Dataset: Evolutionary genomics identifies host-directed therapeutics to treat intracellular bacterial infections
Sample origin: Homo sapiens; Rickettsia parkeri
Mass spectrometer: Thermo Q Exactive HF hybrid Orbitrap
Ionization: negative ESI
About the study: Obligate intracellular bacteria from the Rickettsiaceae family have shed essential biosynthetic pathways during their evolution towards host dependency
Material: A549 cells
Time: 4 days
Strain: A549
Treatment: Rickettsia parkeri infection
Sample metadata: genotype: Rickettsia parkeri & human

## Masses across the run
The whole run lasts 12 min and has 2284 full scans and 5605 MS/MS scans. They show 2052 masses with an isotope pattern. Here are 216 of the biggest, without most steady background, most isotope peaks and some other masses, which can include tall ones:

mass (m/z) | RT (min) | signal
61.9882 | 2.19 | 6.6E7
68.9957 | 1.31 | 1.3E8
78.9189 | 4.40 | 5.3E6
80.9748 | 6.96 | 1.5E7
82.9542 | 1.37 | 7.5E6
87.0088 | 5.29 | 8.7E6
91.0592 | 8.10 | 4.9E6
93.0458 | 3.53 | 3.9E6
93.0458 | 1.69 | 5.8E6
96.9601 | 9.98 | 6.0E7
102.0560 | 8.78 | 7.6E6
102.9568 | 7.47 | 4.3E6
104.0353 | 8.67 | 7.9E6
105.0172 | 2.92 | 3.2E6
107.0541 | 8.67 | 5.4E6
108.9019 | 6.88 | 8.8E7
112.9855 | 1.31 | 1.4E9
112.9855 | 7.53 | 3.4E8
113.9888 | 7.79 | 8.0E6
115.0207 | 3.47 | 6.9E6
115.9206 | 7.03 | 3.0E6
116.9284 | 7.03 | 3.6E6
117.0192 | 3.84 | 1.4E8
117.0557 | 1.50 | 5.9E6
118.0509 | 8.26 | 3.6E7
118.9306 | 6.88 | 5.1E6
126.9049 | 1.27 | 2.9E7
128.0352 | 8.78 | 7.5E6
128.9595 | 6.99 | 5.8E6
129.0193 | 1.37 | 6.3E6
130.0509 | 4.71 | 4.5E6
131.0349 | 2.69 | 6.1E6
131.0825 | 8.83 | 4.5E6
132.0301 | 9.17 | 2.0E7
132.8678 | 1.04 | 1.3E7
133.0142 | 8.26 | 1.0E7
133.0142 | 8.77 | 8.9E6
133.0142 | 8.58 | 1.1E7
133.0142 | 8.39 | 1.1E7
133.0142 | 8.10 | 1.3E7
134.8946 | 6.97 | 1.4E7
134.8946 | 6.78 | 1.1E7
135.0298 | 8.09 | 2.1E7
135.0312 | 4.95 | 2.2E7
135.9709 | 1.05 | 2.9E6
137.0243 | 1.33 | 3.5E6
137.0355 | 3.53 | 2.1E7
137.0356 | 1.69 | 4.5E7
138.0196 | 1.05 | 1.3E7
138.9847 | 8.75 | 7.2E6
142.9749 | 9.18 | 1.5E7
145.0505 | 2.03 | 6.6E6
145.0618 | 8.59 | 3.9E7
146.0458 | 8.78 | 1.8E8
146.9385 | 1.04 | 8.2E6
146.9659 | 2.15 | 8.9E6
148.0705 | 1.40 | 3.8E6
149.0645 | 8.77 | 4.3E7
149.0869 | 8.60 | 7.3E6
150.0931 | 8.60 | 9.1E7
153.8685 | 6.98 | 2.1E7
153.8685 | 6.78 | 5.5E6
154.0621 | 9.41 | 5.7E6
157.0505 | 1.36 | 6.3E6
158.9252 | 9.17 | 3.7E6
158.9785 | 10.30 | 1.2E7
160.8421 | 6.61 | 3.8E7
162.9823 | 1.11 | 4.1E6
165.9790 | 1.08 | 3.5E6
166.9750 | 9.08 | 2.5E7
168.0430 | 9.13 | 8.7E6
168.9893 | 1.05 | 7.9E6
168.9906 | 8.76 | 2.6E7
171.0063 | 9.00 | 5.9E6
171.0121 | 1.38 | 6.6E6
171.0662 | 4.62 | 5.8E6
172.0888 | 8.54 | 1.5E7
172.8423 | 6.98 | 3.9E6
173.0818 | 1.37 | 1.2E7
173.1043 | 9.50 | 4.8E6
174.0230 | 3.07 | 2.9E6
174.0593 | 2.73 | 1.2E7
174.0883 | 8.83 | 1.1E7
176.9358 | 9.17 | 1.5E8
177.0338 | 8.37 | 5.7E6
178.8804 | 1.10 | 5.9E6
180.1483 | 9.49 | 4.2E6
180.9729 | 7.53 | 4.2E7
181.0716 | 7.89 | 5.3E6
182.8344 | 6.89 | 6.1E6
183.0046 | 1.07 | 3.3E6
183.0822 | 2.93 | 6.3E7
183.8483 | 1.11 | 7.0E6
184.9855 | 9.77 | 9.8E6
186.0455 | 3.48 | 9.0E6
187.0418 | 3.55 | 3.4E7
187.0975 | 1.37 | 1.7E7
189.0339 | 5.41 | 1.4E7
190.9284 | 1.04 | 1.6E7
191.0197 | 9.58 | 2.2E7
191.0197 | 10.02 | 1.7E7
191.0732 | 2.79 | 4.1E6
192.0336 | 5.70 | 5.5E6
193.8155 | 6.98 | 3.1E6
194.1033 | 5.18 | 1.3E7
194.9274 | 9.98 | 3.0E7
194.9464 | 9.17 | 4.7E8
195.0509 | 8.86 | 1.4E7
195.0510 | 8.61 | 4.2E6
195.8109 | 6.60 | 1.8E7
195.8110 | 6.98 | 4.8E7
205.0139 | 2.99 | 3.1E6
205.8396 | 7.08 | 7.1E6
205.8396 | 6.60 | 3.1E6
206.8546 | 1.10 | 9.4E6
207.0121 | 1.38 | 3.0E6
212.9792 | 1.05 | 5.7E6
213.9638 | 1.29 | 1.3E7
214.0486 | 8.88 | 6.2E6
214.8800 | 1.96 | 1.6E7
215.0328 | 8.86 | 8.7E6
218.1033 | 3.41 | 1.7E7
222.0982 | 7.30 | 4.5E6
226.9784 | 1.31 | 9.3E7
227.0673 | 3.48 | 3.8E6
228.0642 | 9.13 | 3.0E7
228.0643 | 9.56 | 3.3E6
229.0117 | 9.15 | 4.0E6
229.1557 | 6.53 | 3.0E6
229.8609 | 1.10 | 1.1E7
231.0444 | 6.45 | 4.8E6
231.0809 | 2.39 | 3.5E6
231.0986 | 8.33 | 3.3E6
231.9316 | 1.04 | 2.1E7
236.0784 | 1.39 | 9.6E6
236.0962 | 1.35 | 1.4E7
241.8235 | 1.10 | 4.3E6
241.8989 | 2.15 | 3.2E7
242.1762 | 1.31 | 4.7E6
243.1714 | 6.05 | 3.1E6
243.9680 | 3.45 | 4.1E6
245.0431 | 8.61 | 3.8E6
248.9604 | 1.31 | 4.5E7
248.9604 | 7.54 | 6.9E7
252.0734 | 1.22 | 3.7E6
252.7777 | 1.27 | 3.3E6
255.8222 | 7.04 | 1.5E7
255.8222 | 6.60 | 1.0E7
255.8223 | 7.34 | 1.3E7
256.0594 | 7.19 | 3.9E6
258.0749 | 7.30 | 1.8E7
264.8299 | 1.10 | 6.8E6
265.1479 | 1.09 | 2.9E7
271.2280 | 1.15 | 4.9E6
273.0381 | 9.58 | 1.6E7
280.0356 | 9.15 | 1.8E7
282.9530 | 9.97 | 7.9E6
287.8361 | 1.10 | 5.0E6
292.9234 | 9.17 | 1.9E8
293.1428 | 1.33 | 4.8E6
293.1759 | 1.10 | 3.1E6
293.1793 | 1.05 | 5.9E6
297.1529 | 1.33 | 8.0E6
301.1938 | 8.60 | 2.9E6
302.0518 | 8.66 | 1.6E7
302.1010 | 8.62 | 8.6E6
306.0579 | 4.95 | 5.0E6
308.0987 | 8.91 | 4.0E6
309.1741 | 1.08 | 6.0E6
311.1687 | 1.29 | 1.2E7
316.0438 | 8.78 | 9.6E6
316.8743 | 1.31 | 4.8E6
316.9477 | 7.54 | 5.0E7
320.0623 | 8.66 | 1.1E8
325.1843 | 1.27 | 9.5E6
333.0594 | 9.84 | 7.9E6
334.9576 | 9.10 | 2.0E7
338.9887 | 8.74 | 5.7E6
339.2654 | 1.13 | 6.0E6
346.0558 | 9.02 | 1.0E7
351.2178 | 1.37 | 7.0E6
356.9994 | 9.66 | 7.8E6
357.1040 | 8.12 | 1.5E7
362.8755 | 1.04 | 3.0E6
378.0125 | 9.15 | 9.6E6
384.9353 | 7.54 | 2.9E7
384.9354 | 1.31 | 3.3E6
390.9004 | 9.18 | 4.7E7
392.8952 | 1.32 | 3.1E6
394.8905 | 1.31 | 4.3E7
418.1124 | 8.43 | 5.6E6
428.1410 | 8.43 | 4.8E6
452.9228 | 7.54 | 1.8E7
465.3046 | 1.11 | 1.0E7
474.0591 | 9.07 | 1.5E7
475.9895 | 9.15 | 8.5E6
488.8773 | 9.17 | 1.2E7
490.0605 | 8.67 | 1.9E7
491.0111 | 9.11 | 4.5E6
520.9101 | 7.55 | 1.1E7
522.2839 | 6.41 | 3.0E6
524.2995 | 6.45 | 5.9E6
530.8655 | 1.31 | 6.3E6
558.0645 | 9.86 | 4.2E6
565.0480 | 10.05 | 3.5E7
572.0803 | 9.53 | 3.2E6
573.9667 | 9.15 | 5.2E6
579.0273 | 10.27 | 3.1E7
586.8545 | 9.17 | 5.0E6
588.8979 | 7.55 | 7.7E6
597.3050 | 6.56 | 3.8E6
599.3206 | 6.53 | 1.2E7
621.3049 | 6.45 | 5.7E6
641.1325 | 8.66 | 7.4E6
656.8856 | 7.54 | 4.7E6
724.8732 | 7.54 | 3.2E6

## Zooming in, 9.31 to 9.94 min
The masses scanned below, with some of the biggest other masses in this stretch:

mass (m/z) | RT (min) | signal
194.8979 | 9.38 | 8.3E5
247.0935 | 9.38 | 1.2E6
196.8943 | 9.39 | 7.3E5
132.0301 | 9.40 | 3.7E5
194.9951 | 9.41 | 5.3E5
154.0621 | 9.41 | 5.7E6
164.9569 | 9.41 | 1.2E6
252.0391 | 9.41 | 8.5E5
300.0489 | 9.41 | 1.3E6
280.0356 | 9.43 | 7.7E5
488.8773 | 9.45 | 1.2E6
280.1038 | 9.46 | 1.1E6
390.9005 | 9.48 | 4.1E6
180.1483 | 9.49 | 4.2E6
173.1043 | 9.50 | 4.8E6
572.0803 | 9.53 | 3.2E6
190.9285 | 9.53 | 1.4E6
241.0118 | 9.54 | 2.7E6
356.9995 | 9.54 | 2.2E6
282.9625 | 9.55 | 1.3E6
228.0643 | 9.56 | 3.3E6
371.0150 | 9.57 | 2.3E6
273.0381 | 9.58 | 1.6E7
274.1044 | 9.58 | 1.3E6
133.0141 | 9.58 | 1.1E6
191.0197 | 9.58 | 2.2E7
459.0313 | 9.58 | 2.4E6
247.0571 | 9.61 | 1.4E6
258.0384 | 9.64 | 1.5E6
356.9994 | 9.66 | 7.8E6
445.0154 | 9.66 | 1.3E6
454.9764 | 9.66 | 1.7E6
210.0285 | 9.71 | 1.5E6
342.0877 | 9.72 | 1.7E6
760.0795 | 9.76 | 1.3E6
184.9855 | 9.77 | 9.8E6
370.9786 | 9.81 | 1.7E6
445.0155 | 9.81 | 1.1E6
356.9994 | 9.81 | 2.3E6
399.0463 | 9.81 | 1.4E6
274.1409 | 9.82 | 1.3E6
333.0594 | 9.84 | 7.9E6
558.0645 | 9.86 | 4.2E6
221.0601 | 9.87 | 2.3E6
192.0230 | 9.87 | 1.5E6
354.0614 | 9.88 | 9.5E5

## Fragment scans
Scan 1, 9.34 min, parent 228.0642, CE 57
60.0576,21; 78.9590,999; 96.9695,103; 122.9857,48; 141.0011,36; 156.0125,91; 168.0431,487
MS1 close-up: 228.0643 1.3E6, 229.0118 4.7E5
Likely Phosphocholine, C[N+](C)(C)CCOP(=O)([O-])O (C5H14NO4P, [M+HCOO]-). Estimated probability 0.88.
Candidates, with the chance of each:
Phosphocholine, C[N+](C)(C)CCOP(=O)([O-])O as [M+HCOO]- 88%
Demanyl phosphate, CN(C)CCOP(=O)(O)O as [M+CH3COO]- 3%
not listed 9%
Peak assignments:
78.9590 = O3P- metaphosphate
96.9695 = H2O4P- dihydrogen phosphate
122.9857 = C2H4O4P-
168.0431 = C4H11NO4P- (loss of C2H4O2)

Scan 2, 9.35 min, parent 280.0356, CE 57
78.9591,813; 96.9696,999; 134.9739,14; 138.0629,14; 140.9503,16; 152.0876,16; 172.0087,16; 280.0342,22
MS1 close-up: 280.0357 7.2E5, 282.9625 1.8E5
Likely inorganic or metal-containing ion. Estimated probability 0.65.

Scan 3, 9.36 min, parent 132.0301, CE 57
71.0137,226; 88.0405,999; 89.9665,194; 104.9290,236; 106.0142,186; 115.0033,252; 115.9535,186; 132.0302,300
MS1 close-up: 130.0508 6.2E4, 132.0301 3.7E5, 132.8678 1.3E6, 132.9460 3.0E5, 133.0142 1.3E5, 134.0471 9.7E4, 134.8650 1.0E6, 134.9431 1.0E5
The ion is C4H6NO4-. This scan alone may not settle the call. Estimated probability 0.98.
Peak assignments:
71.0137 = C3H3O2- (loss of CH3NO2)
88.0405 = C3H6NO2- (loss of CO2)
106.0142 = C2H4NO4- (loss of C2H2)
115.0033 = C4H3O4- (loss of NH3)
132.0302 = C4H6NO4- precursor

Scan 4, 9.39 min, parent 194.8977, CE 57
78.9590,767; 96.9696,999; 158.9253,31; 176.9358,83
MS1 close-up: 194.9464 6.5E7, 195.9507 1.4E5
Likely inorganic or metal-containing ion. Estimated probability 0.80. The spectrum may be mixed.

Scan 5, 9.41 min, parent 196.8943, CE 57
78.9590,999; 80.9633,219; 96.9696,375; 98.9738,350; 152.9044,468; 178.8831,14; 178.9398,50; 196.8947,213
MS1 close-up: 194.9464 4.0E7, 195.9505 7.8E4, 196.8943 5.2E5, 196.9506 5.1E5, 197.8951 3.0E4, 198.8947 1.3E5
Likely inorganic or metal-containing ion. Estimated probability 0.80.

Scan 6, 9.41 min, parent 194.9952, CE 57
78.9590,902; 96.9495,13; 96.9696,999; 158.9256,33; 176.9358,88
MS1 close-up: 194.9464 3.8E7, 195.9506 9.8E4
Likely inorganic or metal-containing ion. Estimated probability 0.80. The spectrum may be mixed.

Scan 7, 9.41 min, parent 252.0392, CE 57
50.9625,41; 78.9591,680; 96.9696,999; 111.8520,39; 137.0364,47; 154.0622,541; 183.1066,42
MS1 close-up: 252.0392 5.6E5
Best ion formula, uncertain: C6H11N3O6P-. Estimated probability 0.82.
Peak assignments:
78.9591 = O3P-
96.9696 = H2O4P-
154.0622 = C6H8N3O2- (loss of H3PO4)

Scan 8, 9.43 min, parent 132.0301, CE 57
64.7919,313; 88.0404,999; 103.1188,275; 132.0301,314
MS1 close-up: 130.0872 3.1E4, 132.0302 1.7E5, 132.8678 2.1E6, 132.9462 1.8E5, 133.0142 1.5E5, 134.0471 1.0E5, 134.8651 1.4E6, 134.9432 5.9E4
Ion C4H6NO4-, likely [M-H]- of C4H7NO4; structure open. This scan alone may not settle the call. Estimated probability 0.91.
Candidates for C4H7NO4 [M-H]-, with the chance of each:
Aspartic acid, NC(CC(=O)O)C(=O)O 40%
Iminodiacetic acid, O=C(O)CNCC(=O)O 10%
not listed 50%
Peak assignments:
88.0404 = C3H6NO2- (loss of CO2)
132.0301 = C4H6NO4- precursor

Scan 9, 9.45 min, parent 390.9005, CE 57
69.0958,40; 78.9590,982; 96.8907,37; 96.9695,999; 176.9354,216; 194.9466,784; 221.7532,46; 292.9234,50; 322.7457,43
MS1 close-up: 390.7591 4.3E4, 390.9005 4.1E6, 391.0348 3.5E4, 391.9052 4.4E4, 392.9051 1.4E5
Likely inorganic or metal-containing ion. Estimated probability 0.80.

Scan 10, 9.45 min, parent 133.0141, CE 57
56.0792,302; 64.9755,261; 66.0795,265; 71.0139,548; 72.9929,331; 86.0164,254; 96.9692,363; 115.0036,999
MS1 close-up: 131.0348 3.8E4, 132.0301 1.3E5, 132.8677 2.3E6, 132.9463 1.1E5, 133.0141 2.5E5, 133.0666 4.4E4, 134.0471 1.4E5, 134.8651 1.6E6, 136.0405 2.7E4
Best ion formula, uncertain: C4H5O5-. This scan alone may not settle the call. Estimated probability 0.89. The spectrum may be mixed.
Peak assignments:
71.0139 = C3H3O2- (loss of CH2O3)
72.9929 = C2HO3- (loss of C2H4O2)
115.0036 = C4H3O4- (loss of H2O)

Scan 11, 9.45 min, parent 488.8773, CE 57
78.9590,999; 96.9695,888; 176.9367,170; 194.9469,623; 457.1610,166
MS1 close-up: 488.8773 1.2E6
Likely inorganic or metal-containing ion. Estimated probability 0.80.

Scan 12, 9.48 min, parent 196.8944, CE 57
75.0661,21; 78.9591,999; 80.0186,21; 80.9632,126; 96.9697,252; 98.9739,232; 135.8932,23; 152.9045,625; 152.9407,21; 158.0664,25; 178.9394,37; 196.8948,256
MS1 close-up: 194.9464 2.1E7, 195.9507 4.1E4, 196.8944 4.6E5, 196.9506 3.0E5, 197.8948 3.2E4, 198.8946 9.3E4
Likely inorganic or metal-containing ion. Estimated probability 0.80.

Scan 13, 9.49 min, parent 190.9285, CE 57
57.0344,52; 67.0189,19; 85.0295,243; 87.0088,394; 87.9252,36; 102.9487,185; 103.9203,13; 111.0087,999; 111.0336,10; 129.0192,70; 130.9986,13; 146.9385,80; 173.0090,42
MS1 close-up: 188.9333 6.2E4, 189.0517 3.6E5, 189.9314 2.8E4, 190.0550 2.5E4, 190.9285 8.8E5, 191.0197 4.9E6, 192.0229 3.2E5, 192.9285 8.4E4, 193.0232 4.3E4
Likely inorganic or metal-containing ion. Estimated probability 0.80. The spectrum may be mixed.

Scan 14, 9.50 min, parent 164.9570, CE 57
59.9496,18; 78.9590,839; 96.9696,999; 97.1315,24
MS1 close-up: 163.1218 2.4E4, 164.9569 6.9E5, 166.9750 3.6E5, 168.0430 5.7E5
Likely inorganic or metal-containing ion. This scan alone may not settle the call. Estimated probability 0.78.

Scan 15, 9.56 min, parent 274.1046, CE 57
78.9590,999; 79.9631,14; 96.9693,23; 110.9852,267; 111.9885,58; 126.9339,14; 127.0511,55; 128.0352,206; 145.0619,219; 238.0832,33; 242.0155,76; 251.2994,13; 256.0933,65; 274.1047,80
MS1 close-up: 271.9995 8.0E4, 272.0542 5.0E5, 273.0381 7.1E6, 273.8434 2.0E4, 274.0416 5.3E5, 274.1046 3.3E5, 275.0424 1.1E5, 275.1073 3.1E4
Formula: undetermined. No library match. The spectrum may be mixed.

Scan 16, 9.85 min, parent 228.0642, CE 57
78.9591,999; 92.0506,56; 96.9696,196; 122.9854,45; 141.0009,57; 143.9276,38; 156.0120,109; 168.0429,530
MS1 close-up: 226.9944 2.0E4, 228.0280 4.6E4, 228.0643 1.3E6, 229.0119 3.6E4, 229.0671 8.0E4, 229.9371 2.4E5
The ion is C6H15NO6P-. Estimated probability 1.00.
Peak assignments:
78.9591 = O3P-
92.0506 = C6H6N-
96.9696 = H2O4P-
122.9854 = C2H4O4P-
168.0429 = C4H11NO4P- (loss of C2H4O2)

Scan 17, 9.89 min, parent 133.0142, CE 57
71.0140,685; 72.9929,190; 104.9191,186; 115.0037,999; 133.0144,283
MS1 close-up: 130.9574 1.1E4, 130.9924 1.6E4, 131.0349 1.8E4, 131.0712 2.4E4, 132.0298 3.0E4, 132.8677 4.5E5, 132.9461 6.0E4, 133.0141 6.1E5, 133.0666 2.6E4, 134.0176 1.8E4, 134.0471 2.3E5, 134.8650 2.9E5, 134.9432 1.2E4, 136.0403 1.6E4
The ion is C4H5O5-. Estimated probability 1.00.
Peak assignments:
71.0140 = C3H3O2- (loss of CH2O3)
72.9929 = C2HO3- (loss of C2H4O2)
115.0037 = C4H3O4- (loss of H2O)
133.0144 = C4H5O5- precursor

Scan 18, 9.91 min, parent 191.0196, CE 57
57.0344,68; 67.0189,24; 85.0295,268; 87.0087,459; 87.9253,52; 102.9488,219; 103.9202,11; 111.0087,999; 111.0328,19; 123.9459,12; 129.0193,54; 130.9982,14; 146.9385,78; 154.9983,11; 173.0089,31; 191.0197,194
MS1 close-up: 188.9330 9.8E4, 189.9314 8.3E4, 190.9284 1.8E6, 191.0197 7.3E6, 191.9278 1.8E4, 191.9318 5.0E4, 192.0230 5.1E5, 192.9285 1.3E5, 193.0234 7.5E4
Citric acid, C6H8O7, [M-H]-, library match (level 2). SMILES O=C(O)CC(O)(CC(=O)O)C(=O)O.
Peak assignments:
57.0344 = C3H5O-
85.0295 = C4H5O2-
87.0087 = C3H3O3-
111.0087 = C5H3O3- (loss of CH4O4)
129.0193 = C5H5O4- (loss of CH2O3)
173.0089 = C6H5O6- (loss of H2O)
191.0197 = C6H7O7- precursor

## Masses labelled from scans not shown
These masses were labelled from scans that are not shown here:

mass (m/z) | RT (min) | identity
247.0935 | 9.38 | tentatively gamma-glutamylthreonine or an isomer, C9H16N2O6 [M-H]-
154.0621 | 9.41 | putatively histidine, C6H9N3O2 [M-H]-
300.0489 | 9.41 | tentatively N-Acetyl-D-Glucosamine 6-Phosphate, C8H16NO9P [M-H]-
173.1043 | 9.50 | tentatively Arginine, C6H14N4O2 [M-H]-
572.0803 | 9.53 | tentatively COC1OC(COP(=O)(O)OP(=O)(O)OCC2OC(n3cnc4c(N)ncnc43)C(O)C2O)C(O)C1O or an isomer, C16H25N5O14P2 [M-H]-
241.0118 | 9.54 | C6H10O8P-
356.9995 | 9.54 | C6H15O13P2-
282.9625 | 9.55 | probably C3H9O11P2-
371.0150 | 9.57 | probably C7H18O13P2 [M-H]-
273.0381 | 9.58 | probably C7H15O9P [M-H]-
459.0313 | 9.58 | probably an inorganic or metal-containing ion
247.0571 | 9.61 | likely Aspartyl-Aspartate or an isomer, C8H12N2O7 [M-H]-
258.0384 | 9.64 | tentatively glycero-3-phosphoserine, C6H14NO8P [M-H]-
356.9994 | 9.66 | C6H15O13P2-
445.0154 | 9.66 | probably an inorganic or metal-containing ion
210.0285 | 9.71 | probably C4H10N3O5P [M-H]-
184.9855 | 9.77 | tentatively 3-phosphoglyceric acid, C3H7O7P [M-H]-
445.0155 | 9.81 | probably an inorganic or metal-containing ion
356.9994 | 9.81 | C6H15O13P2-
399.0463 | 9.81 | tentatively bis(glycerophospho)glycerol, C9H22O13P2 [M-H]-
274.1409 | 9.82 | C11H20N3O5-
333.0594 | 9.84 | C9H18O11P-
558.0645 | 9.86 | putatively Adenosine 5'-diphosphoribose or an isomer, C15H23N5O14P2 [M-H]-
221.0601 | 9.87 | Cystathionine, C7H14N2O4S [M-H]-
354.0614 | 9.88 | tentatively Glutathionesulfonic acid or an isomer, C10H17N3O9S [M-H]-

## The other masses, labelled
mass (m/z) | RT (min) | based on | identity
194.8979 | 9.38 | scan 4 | probably an inorganic or metal-containing ion
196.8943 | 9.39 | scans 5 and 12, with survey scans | probably an isotope peak of 194.8979
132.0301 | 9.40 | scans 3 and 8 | probably C4H7NO4 [M-H]-
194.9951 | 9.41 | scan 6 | probably an inorganic or metal-containing ion
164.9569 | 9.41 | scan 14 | probably an inorganic or metal-containing ion
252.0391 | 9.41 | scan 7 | tentatively C6H11N3O6P-
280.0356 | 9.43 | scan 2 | probably an inorganic or metal-containing ion
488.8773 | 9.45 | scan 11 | probably an inorganic or metal-containing ion
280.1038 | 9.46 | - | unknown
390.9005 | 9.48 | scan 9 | probably an inorganic or metal-containing ion
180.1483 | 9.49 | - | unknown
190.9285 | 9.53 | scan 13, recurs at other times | probably an inorganic or metal-containing ion (perhaps background, or a peak's tail)
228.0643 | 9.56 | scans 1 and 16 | likely Phosphocholine, C5H14NO4P [M+HCOO]-
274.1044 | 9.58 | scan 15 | unknown
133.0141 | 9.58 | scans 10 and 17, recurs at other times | tentatively C4H5O5- (the spectrum may be mixed) (perhaps background, or a peak's tail)
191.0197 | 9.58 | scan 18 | putatively Citric acid, C6H8O7 [M-H]-
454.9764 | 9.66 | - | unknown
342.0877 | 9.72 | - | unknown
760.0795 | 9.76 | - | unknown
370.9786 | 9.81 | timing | probably [2M-H]- of the molecule that gives 184.9855 (tentatively 3-phosphoglyceric acid)
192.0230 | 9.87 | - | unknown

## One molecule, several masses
- At 9.77 min, 2 masses probably come from one molecule, tentatively 3-phosphoglyceric acid (C3H7O7P): 184.9855 [M-H]- and 370.9786 [2M-H]-.